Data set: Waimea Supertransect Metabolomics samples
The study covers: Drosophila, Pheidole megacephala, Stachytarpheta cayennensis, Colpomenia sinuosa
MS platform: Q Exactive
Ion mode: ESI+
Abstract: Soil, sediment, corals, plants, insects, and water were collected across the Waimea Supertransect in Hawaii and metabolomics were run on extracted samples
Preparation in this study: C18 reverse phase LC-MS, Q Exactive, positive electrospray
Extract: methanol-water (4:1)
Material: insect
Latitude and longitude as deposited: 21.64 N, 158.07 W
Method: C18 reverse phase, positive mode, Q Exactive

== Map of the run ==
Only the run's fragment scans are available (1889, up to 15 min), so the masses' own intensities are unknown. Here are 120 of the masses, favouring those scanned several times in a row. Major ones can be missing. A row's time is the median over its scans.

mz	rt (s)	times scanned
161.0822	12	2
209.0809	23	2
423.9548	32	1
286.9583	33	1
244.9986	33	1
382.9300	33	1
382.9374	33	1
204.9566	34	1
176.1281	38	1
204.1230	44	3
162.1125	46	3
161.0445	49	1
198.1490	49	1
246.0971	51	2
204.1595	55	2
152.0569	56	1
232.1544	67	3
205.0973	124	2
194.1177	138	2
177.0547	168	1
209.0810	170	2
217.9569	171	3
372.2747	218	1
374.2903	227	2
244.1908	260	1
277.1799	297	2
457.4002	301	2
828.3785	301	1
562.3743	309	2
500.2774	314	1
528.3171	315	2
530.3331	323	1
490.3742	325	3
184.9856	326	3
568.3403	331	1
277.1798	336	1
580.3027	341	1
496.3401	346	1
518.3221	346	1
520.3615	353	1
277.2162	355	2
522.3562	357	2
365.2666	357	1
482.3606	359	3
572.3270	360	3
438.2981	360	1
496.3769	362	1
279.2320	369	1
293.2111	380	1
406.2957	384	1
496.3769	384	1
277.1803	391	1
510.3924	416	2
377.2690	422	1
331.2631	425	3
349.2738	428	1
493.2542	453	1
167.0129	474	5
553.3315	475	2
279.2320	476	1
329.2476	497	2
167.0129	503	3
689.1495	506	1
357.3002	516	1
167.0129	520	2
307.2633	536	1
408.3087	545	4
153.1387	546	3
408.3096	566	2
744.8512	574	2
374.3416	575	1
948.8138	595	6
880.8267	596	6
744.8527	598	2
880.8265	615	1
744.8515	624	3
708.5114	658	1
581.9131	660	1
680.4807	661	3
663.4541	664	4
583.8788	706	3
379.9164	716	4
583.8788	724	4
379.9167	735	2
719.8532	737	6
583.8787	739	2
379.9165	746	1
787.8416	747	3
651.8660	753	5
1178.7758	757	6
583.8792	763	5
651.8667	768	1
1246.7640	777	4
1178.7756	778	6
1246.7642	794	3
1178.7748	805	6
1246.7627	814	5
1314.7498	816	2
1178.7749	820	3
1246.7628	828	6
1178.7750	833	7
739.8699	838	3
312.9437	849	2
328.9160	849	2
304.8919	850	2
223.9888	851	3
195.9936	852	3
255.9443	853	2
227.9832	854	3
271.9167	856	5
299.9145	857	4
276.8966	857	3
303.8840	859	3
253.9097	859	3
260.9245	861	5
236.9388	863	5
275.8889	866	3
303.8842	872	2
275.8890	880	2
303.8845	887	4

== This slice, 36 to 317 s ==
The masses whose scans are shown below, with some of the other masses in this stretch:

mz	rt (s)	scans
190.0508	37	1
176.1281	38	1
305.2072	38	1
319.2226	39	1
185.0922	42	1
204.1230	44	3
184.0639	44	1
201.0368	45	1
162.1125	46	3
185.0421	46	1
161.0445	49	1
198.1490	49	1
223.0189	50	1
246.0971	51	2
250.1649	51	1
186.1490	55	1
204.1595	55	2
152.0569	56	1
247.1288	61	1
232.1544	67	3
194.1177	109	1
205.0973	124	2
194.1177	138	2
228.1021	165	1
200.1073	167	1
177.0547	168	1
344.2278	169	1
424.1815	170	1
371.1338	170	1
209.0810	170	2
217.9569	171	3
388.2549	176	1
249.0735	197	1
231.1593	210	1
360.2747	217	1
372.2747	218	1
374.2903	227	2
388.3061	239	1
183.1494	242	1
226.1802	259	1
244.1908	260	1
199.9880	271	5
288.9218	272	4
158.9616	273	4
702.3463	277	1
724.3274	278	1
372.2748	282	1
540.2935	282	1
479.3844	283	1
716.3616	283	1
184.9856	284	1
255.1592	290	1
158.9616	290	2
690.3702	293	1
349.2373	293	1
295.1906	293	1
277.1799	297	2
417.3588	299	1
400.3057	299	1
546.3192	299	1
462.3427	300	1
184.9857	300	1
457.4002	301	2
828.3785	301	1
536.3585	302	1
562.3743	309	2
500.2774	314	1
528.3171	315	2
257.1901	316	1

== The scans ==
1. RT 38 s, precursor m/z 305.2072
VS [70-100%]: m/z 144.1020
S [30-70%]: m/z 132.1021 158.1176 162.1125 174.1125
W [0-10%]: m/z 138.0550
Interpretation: Tentative composition C14H29N2O5+. Estimated probability 0.86. Class: Carboxylic acids and derivatives.
Peak assignments:
  132.1021 C6H14NO2+
  138.0550 C7H8NO2+
  144.1020 C7H14NO2+
  158.1176 C8H16NO2+
  162.1125 C7H16NO3+
  174.1125 C8H16NO3+
Structure candidates for C14H28N2O5 [M+H]+, most likely first:
  CCC(C)C(N)C(=O)OCOCOC(=O)C(N)C(C)CC 9%
  CC(C)CC(N)C(=O)OCOCOC(=O)C(N)CC(C)C (in silico) 4%
  something else 87%

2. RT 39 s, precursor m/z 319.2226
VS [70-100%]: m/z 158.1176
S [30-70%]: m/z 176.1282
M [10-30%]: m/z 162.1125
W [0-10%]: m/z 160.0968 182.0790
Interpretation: Ranked ion formulas (unconfirmed): C15H31N2O5+ 0.80. The first would be C15H30N2O5 as [M+H]+. Assuming C15H31N2O5+: fragment formulas: 176.1282 C8H18NO3+, 162.1125 C7H16NO3+, 160.0968 C7H14NO3+, 158.1176 C8H16NO2+. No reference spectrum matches.

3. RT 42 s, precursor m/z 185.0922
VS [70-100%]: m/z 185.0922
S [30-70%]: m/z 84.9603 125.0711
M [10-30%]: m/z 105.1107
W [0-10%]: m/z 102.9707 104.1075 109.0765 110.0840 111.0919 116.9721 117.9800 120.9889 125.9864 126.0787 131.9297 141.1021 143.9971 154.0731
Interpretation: C8H13N2O3+; most likely C8H12N2O3 as [M+H]+. No structure assigned.

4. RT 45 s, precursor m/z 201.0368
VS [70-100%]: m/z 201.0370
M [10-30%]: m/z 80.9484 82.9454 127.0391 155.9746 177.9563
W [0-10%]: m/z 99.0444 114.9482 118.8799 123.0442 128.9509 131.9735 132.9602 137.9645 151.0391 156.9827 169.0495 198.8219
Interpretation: Likely inorganic or metal-containing ion. Estimated probability 0.65.

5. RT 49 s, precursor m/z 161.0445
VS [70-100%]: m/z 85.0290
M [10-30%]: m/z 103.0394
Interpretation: C6H9O5+; most likely C6H8O5 as [M+H]+. No structure assigned. Estimated probability 0.86.
Peak assignments:
  85.0290 C4H5O2+
  103.0394 C4H7O3+

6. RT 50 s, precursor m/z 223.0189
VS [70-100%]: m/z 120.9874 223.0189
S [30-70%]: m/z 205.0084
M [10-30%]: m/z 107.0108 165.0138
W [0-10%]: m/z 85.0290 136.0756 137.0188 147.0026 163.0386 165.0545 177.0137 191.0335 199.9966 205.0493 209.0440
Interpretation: Neutral losses: H2O to 205.0084. Ranked ion formulas (unconfirmed): C7H12O4PS+ 0.29. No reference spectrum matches.

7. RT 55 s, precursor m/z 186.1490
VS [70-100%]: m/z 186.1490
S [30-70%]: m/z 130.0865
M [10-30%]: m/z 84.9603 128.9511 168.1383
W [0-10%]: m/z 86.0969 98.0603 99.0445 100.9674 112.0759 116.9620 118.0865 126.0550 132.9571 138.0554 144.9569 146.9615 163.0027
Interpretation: C10H20NO2+; most likely C10H19NO2 as [M+H]+. No structure assigned.

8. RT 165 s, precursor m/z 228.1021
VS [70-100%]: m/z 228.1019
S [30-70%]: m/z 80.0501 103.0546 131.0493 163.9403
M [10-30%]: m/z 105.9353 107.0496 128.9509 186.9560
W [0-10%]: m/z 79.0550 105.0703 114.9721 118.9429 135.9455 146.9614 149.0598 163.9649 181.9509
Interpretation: Tentative composition C14H14NO2+. The call may need more than this one scan. Estimated probability 0.84.
Peak assignments:
  79.0550 C6H7+
  80.0501 C5H6N+
  103.0546 C8H7+
  105.0703 C8H9+
  107.0496 C7H7O+
  131.0493 C9H7O+
  149.0598 C9H9O2+
  228.1019 C14H14NO2+ (precursor)
Structure candidates for C14H14NO2 [M]+, most likely first:
  O=C(O)C(Cc1ccccc1)[n+]1ccccc1 (in silico) 16%
  something else 84%

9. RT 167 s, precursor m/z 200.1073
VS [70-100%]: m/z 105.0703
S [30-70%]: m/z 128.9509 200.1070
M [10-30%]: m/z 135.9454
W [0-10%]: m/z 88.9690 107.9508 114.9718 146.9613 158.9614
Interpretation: Tentative composition C13H14NO+. Estimated probability 0.51.
Peak assignments:
  105.0703 C8H9+
  200.1070 C13H14NO+ (precursor)
Structure candidates for C13H14NO [M]+, most likely first:
  1-[(3-methylphenyl)methyl]pyridin-1-ium-3-ol, Cc1cccc(C[n+]2cccc(O)c2)c1 18%
  1-(2-phenylethyl)pyridin-1-ium-3-ol, Oc1ccc[n+](CCc2ccccc2)c1 14%
  1-[(2-methylphenyl)methyl]pyridin-1-ium-3-ol, Cc1ccccc1C[n+]1cccc(O)c1 6%
  something else 62%

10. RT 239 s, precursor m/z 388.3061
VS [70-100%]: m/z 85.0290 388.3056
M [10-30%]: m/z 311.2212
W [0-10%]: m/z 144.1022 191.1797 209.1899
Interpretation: Level 3: CAR 14:0;O | C21H41NO5 | [M+H]+. The places of the oxygens and of any double bond are not determined.
Peak assignments:
  85.0290 C4H5O2+
  388.3056 C21H42NO5+ (precursor)

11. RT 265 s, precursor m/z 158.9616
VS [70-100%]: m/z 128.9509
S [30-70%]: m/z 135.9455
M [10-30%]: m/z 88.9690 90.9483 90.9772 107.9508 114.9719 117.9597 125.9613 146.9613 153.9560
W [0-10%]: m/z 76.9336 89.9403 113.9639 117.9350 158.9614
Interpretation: Likely salt cluster ion. Estimated probability 0.80.

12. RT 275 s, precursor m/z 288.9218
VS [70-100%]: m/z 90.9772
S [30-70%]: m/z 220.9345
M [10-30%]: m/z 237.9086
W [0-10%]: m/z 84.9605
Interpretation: Likely inorganic or metal-containing ion. Estimated probability 0.80.

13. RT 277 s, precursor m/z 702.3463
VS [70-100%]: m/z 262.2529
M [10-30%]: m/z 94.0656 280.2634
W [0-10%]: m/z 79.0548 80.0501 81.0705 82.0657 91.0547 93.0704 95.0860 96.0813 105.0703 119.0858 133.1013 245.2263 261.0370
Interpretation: Tentative composition C30H57NO15P+. Estimated probability 0.77.
Peak assignments:
  80.0501 C5H6N+
  81.0705 C6H9+
  91.0547 C7H7+
  93.0704 C7H9+
  94.0656 C6H8N+
  96.0813 C6H10N+
  105.0703 C8H9+
  119.0858 C9H11+
  133.1013 C10H13+
  245.2263 C18H29+
  261.0370 C6H14O9P+
  262.2529 C18H32N+
  280.2634 C18H34NO+

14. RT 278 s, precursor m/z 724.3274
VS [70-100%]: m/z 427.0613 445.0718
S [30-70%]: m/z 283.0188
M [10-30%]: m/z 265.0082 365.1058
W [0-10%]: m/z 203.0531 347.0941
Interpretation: C30H56NNaO15P+; most likely C30H56NO15P as [M+Na]+. No structure assigned. This ion alone may not settle the call. Estimated probability 0.72.
Peak assignments:
  365.1058 C12H22NaO11+
  427.0613 C12H21NaO13P+
  445.0718 C12H23NaO14P+

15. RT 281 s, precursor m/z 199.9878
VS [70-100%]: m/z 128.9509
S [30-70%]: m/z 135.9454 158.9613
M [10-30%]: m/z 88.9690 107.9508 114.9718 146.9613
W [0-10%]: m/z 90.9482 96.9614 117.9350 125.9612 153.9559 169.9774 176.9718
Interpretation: Likely inorganic or metal-containing ion. Estimated probability 0.80.

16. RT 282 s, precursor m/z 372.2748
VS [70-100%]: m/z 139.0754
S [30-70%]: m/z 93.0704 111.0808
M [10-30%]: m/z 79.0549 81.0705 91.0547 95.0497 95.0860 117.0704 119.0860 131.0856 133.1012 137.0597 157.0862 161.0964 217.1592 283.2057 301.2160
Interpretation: C20H38NO5+; most likely C20H34O5 as [M+NH4]+. No structure assigned. Estimated probability 0.97. Class: Fatty Acyls.
Peak assignments:
  79.0549 C6H7+
  81.0705 C6H9+
  91.0547 C7H7+
  93.0704 C7H9+
  95.0497 C6H7O+
  95.0860 C7H11+
  111.0808 C7H11O+
  117.0704 C9H9+
  119.0860 C9H11+
  131.0856 C10H11+
  133.1012 C10H13+
  137.0597 C8H9O2+
  139.0754 C8H11O2+
  157.0862 C8H13O3+
  161.0964 C11H13O+
  283.2057 C20H27O+

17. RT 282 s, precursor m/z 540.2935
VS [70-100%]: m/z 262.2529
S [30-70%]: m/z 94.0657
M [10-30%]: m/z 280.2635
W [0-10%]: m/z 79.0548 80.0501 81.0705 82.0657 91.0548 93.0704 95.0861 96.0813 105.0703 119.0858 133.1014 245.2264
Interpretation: Tentative composition C24H47NO10P+. Estimated probability 0.78.
Peak assignments:
  80.0501 C5H6N+
  81.0705 C6H9+
  91.0548 C7H7+
  93.0704 C7H9+
  94.0657 C6H8N+
  96.0813 C6H10N+
  105.0703 C8H9+
  119.0858 C9H11+
  133.1014 C10H13+
  245.2264 C18H29+
  262.2529 C18H32N+
  280.2635 C18H34NO+

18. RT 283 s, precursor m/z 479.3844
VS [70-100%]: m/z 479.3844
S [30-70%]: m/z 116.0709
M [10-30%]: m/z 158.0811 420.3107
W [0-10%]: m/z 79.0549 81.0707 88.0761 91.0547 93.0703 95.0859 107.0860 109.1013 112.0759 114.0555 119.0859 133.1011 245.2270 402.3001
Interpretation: Tentative composition C28H51N2O4+. Estimated probability 0.88.
Peak assignments:
  79.0549 C6H7+
  81.0707 C6H9+
  88.0761 C4H10NO+
  91.0547 C7H7+
  93.0703 C7H9+
  95.0859 C7H11+
  107.0860 C8H11+
  109.1013 C8H13+
  112.0759 C6H10NO+
  114.0555 C5H8NO2+
  116.0709 C5H10NO2+
  133.1011 C10H13+
  158.0811 C7H12NO3+
  402.3001 C25H40NO3+
  420.3107 C25H42NO4+
  479.3844 C28H51N2O4+ (precursor)

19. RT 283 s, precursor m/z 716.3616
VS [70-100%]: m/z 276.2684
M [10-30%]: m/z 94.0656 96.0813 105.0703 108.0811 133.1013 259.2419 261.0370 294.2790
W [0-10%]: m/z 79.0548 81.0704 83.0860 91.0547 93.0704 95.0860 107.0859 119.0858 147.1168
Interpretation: Ranked ion formulas (unconfirmed): C36H55NNaO12+ 0.18. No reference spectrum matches.

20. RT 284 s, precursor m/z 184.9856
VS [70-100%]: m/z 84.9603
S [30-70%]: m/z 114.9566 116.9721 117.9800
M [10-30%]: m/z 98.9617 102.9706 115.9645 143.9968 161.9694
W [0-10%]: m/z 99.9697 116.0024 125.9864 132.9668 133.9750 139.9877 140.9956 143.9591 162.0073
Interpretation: Likely inorganic or metal-containing ion. Estimated probability 0.80.

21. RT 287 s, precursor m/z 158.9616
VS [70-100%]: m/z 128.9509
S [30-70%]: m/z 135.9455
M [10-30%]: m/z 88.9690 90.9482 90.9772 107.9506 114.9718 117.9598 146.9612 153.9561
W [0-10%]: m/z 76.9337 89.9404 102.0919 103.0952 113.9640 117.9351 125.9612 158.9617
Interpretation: Likely salt cluster ion. Estimated probability 0.80.

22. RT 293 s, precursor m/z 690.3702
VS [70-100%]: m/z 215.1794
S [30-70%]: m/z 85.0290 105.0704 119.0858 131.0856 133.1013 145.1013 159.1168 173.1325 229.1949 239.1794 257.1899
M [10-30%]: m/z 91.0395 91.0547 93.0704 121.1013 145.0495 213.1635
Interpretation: Tentative composition C33H56NO14+.
Peak assignments:
  85.0290 C4H5O2+
  91.0395 C3H7O3+
  91.0547 C7H7+
  93.0704 C7H9+
  105.0704 C8H9+
  119.0858 C9H11+
  121.1013 C9H13+
  131.0856 C10H11+
  133.1013 C10H13+
  145.0495 C6H9O4+
  145.1013 C11H13+
  159.1168 C12H15+
  173.1325 C13H17+
  213.1635 C16H21+
  215.1794 C16H23+
  229.1949 C17H25+
  239.1794 C18H23+
  257.1899 C18H25O+

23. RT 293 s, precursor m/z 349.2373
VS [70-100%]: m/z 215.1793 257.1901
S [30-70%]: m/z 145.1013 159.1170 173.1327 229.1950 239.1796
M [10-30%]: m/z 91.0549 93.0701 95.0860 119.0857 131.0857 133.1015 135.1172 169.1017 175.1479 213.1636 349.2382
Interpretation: Ion formula C21H33O4+; adduct and structure open. Estimated probability 1.00.
Peak assignments:
  91.0549 C7H7+
  93.0701 C7H9+
  95.0860 C7H11+
  119.0857 C9H11+
  131.0857 C10H11+
  133.1015 C10H13+
  135.1172 C10H15+
  145.1013 C11H13+
  159.1170 C12H15+
  169.1017 C13H13+
  173.1327 C13H17+
  175.1479 C13H19+
  213.1636 C16H21+
  215.1793 C16H23+
  229.1950 C17H25+
  239.1796 C18H23+
  257.1901 C18H25O+
  349.2382 C21H33O4+ (precursor)

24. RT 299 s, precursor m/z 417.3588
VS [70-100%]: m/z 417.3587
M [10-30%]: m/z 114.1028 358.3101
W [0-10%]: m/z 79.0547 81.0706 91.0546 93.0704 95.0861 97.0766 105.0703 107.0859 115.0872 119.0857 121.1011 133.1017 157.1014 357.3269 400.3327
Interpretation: C25H45N4O+; most likely C25H44N4O as [M+H]+. No structure assigned. Estimated probability 0.90.
Peak assignments:
  79.0547 C6H7+
  81.0706 C6H9+
  91.0546 C7H7+
  93.0704 C7H9+
  95.0861 C7H11+
  97.0766 C5H9N2+
  105.0703 C8H9+
  107.0859 C8H11+
  114.1028 C5H12N3+
  115.0872 C5H11N2O+
  119.0857 C9H11+
  121.1011 C9H13+
  133.1017 C10H13+
  157.1014 C12H13+
  357.3269 C24H41N2+
  358.3101 C22H38N4+•
  400.3327 C25H42N3O+
  417.3587 C25H45N4O+ (precursor)

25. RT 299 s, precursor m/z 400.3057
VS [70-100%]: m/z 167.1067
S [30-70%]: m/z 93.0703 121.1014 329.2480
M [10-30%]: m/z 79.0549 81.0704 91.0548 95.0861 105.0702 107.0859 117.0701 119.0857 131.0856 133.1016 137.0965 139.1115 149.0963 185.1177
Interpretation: A weak lead: FA 22:3;O3, C22H38O5, [M+NH4]+. Estimated probability 0.51.
Peak assignments:
  79.0549 C6H7+
  81.0704 C6H9+
  91.0548 C7H7+
  93.0703 C7H9+
  95.0861 C7H11+
  105.0702 C8H9+
  107.0859 C8H11+
  117.0701 C9H9+
  119.0857 C9H11+
  121.1014 C9H13+
  131.0856 C10H11+
  133.1016 C10H13+
  137.0965 C9H13O+
  139.1115 C9H15O+
  149.0963 C10H13O+
  167.1067 C10H15O2+
  185.1177 C10H17O3+
  329.2480 C22H33O2+

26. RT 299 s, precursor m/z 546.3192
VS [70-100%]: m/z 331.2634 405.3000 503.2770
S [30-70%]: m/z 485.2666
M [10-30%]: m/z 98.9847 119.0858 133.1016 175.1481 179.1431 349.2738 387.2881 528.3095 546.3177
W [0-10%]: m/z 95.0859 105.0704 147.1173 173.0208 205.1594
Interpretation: C27H49NO8P+; most likely C27H48NO8P as [M+H]+. No structure assigned. Estimated probability 0.89. Class: Glycerophospholipids.
Peak assignments:
  95.0859 C7H11+
  98.9847 H4O4P+
  105.0704 C8H9+
  119.0858 C9H11+
  133.1016 C10H13+
  147.1173 C11H15+
  173.0208 C3H10O6P+
  175.1481 C13H19+
  179.1431 C12H19O+
  205.1594 C14H21O+
  331.2634 C22H35O2+
  349.2738 C22H37O3+
  405.3000 C25H41O4+
  485.2666 C25H42O7P+
  503.2770 C25H44O8P+
  528.3095 C27H47NO7P+
  546.3177 C27H49NO8P+ (precursor)
Structure candidates for C27H48NO8P [M+H]+, most likely first:
  CCCCCc1oc(C=CCCCCCCCCC(=O)OCC(O)COP(=O)(O)OCCN)c(C)c1C (in silico) 9%
  CCCCCc1oc(C=CCCCCCCCCC(=O)OC(CO)COP(=O)(O)OCCN)c(C)c1C (in silico) 3%
  something else 88%

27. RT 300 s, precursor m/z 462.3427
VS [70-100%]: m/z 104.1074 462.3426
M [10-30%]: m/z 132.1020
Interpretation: [M+H]+ of C24H47NO7; a weak lead is LDGCC 14:0, CCCCCCCCCCCCCC(=O)OCC(O)COC(OCC[N+](C)(C)C)C(=O)[O-] or something close to it. Estimated probability 0.63.
Peak assignments:
  104.1074 C5H14NO+
  132.1020 C6H14NO2+
  462.3426 C24H48NO7+ (precursor)

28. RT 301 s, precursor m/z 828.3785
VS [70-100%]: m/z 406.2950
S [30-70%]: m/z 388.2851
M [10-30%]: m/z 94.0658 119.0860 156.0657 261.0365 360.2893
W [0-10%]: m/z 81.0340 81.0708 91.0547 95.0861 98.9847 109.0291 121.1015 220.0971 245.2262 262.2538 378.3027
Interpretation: No formula scored well. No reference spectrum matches.

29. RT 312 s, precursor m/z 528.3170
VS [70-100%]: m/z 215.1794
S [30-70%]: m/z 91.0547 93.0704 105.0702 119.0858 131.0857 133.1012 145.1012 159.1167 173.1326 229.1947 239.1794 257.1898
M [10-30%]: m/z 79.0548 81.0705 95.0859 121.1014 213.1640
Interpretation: Tentative composition C27H46NO9+. Estimated probability 0.60.
Peak assignments:
  79.0548 C6H7+
  81.0705 C6H9+
  91.0547 C7H7+
  93.0704 C7H9+
  95.0859 C7H11+
  105.0702 C8H9+
  119.0858 C9H11+
  121.1014 C9H13+
  131.0857 C10H11+
  133.1012 C10H13+
  145.1012 C11H13+
  159.1167 C12H15+
  173.1326 C13H17+
  213.1640 C16H21+
  215.1794 C16H23+
  229.1947 C17H25+
  239.1794 C18H23+
  257.1898 C18H25O+

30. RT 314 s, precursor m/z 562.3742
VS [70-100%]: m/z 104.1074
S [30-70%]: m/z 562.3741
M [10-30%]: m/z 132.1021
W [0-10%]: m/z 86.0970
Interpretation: [M+H]+ of C32H51NO7; a weak lead is LDGCC 22:6, CCC=CCC=CCC=CCC=CCC=CCC=CCCC(=O)OCC(O)COC(OCC[N+](C)(C)C)C(=O)[O-] or something close to it. Estimated probability 0.67. Class: Glycerolipids.
Peak assignments:
  86.0970 C5H12N+
  104.1074 C5H14NO+
  132.1021 C6H14NO2+
  562.3741 C32H52NO7+ (precursor)

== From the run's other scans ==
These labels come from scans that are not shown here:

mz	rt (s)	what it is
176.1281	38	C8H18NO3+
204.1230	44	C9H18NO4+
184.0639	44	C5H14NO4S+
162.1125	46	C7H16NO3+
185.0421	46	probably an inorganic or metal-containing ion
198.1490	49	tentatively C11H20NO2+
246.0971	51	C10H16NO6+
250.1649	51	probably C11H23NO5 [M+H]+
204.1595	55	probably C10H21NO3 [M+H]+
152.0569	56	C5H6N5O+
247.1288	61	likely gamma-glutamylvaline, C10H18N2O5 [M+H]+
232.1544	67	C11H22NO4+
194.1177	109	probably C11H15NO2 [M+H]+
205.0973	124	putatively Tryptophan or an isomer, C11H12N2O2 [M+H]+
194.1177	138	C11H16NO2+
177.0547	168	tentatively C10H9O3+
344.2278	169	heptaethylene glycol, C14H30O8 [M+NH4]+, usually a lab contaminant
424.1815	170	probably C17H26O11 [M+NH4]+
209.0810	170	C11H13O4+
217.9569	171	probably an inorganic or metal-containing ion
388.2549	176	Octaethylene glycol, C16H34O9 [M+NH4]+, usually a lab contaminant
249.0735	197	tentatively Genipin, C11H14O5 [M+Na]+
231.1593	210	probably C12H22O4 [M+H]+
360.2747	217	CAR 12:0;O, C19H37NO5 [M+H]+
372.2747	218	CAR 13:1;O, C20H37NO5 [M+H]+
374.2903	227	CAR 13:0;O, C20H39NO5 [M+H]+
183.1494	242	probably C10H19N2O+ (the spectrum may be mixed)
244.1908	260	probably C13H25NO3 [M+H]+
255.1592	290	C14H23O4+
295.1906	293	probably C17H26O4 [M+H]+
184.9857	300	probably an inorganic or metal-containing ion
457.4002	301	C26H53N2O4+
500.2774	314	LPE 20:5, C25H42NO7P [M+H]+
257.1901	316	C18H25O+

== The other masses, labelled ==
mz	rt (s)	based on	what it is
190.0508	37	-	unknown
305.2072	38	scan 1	tentatively C14H29N2O5+
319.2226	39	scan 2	unknown
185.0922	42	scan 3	probably C8H12N2O3 [M+H]+
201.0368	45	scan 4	probably an inorganic or metal-containing ion
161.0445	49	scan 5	probably C6H8O5 [M+H]+
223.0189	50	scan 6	unknown
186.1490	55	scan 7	probably C10H19NO2 [M+H]+
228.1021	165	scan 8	tentatively C14H14NO2+
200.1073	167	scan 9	tentatively C13H14NO+
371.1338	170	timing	probably [M+H-2H2O]+ of the molecule that gives 424.1815 (C17H26O11)
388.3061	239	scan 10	CAR 14:0;O, C21H41NO5 [M+H]+
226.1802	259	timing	probably [M+H-H2O]+ of the molecule that gives 244.1908 (C13H25NO3)
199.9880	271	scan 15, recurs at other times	probably an inorganic or metal-containing ion (perhaps background, or a peak's tail)
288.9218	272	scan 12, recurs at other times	probably an inorganic or metal-containing ion (perhaps background, or a peak's tail)
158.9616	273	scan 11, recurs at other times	probably a salt cluster ion (perhaps background, or a peak's tail)
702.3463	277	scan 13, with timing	probably [M+H]+ of the molecule that gives 724.3274 (C30H56NO15P)
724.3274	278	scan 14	probably C30H56NO15P [M+Na]+
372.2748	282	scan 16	probably C20H34O5 [M+NH4]+
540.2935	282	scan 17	tentatively C24H47NO10P+
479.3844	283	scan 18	tentatively C28H51N2O4+
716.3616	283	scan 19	unknown
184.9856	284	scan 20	probably an inorganic or metal-containing ion
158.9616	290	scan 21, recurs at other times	probably a salt cluster ion (perhaps background, or a peak's tail)
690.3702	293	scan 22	tentatively C33H56NO14+
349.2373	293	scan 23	C21H33O4+
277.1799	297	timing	probably [M+H-H2O]+ of the molecule that gives 295.1906 (C17H26O4)
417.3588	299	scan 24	probably C25H44N4O [M+H]+
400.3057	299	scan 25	tentatively FA 22:3;O3, C22H38O5 [M+NH4]+
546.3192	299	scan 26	probably C27H48NO8P [M+H]+
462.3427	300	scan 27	tentatively LDGCC 14:0 or an isomer, C24H47NO7 [M+H]+
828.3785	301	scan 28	unknown
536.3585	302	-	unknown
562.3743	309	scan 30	tentatively LDGCC 22:6 or an isomer, C32H51NO7 [M+H]+
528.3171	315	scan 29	tentatively C27H46NO9+

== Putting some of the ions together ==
- At 170 s, 2 masses probably come from one molecule, C17H26O11: 424.1815 [M+NH4]+ and 371.1338 [M+H-2H2O]+.
- At 260 s, 2 masses probably come from one molecule, C13H25NO3: 244.1908 [M+H]+ and 226.1802 [M+H-H2O]+.
- At 278 s, 2 masses probably come from one molecule, C30H56NO15P: 724.3274 [M+Na]+ and 702.3463 [M+H]+.
- At 293 s, 2 masses probably come from one molecule, C17H26O4: 295.1906 [M+H]+ and 277.1799 [M+H-H2O]+.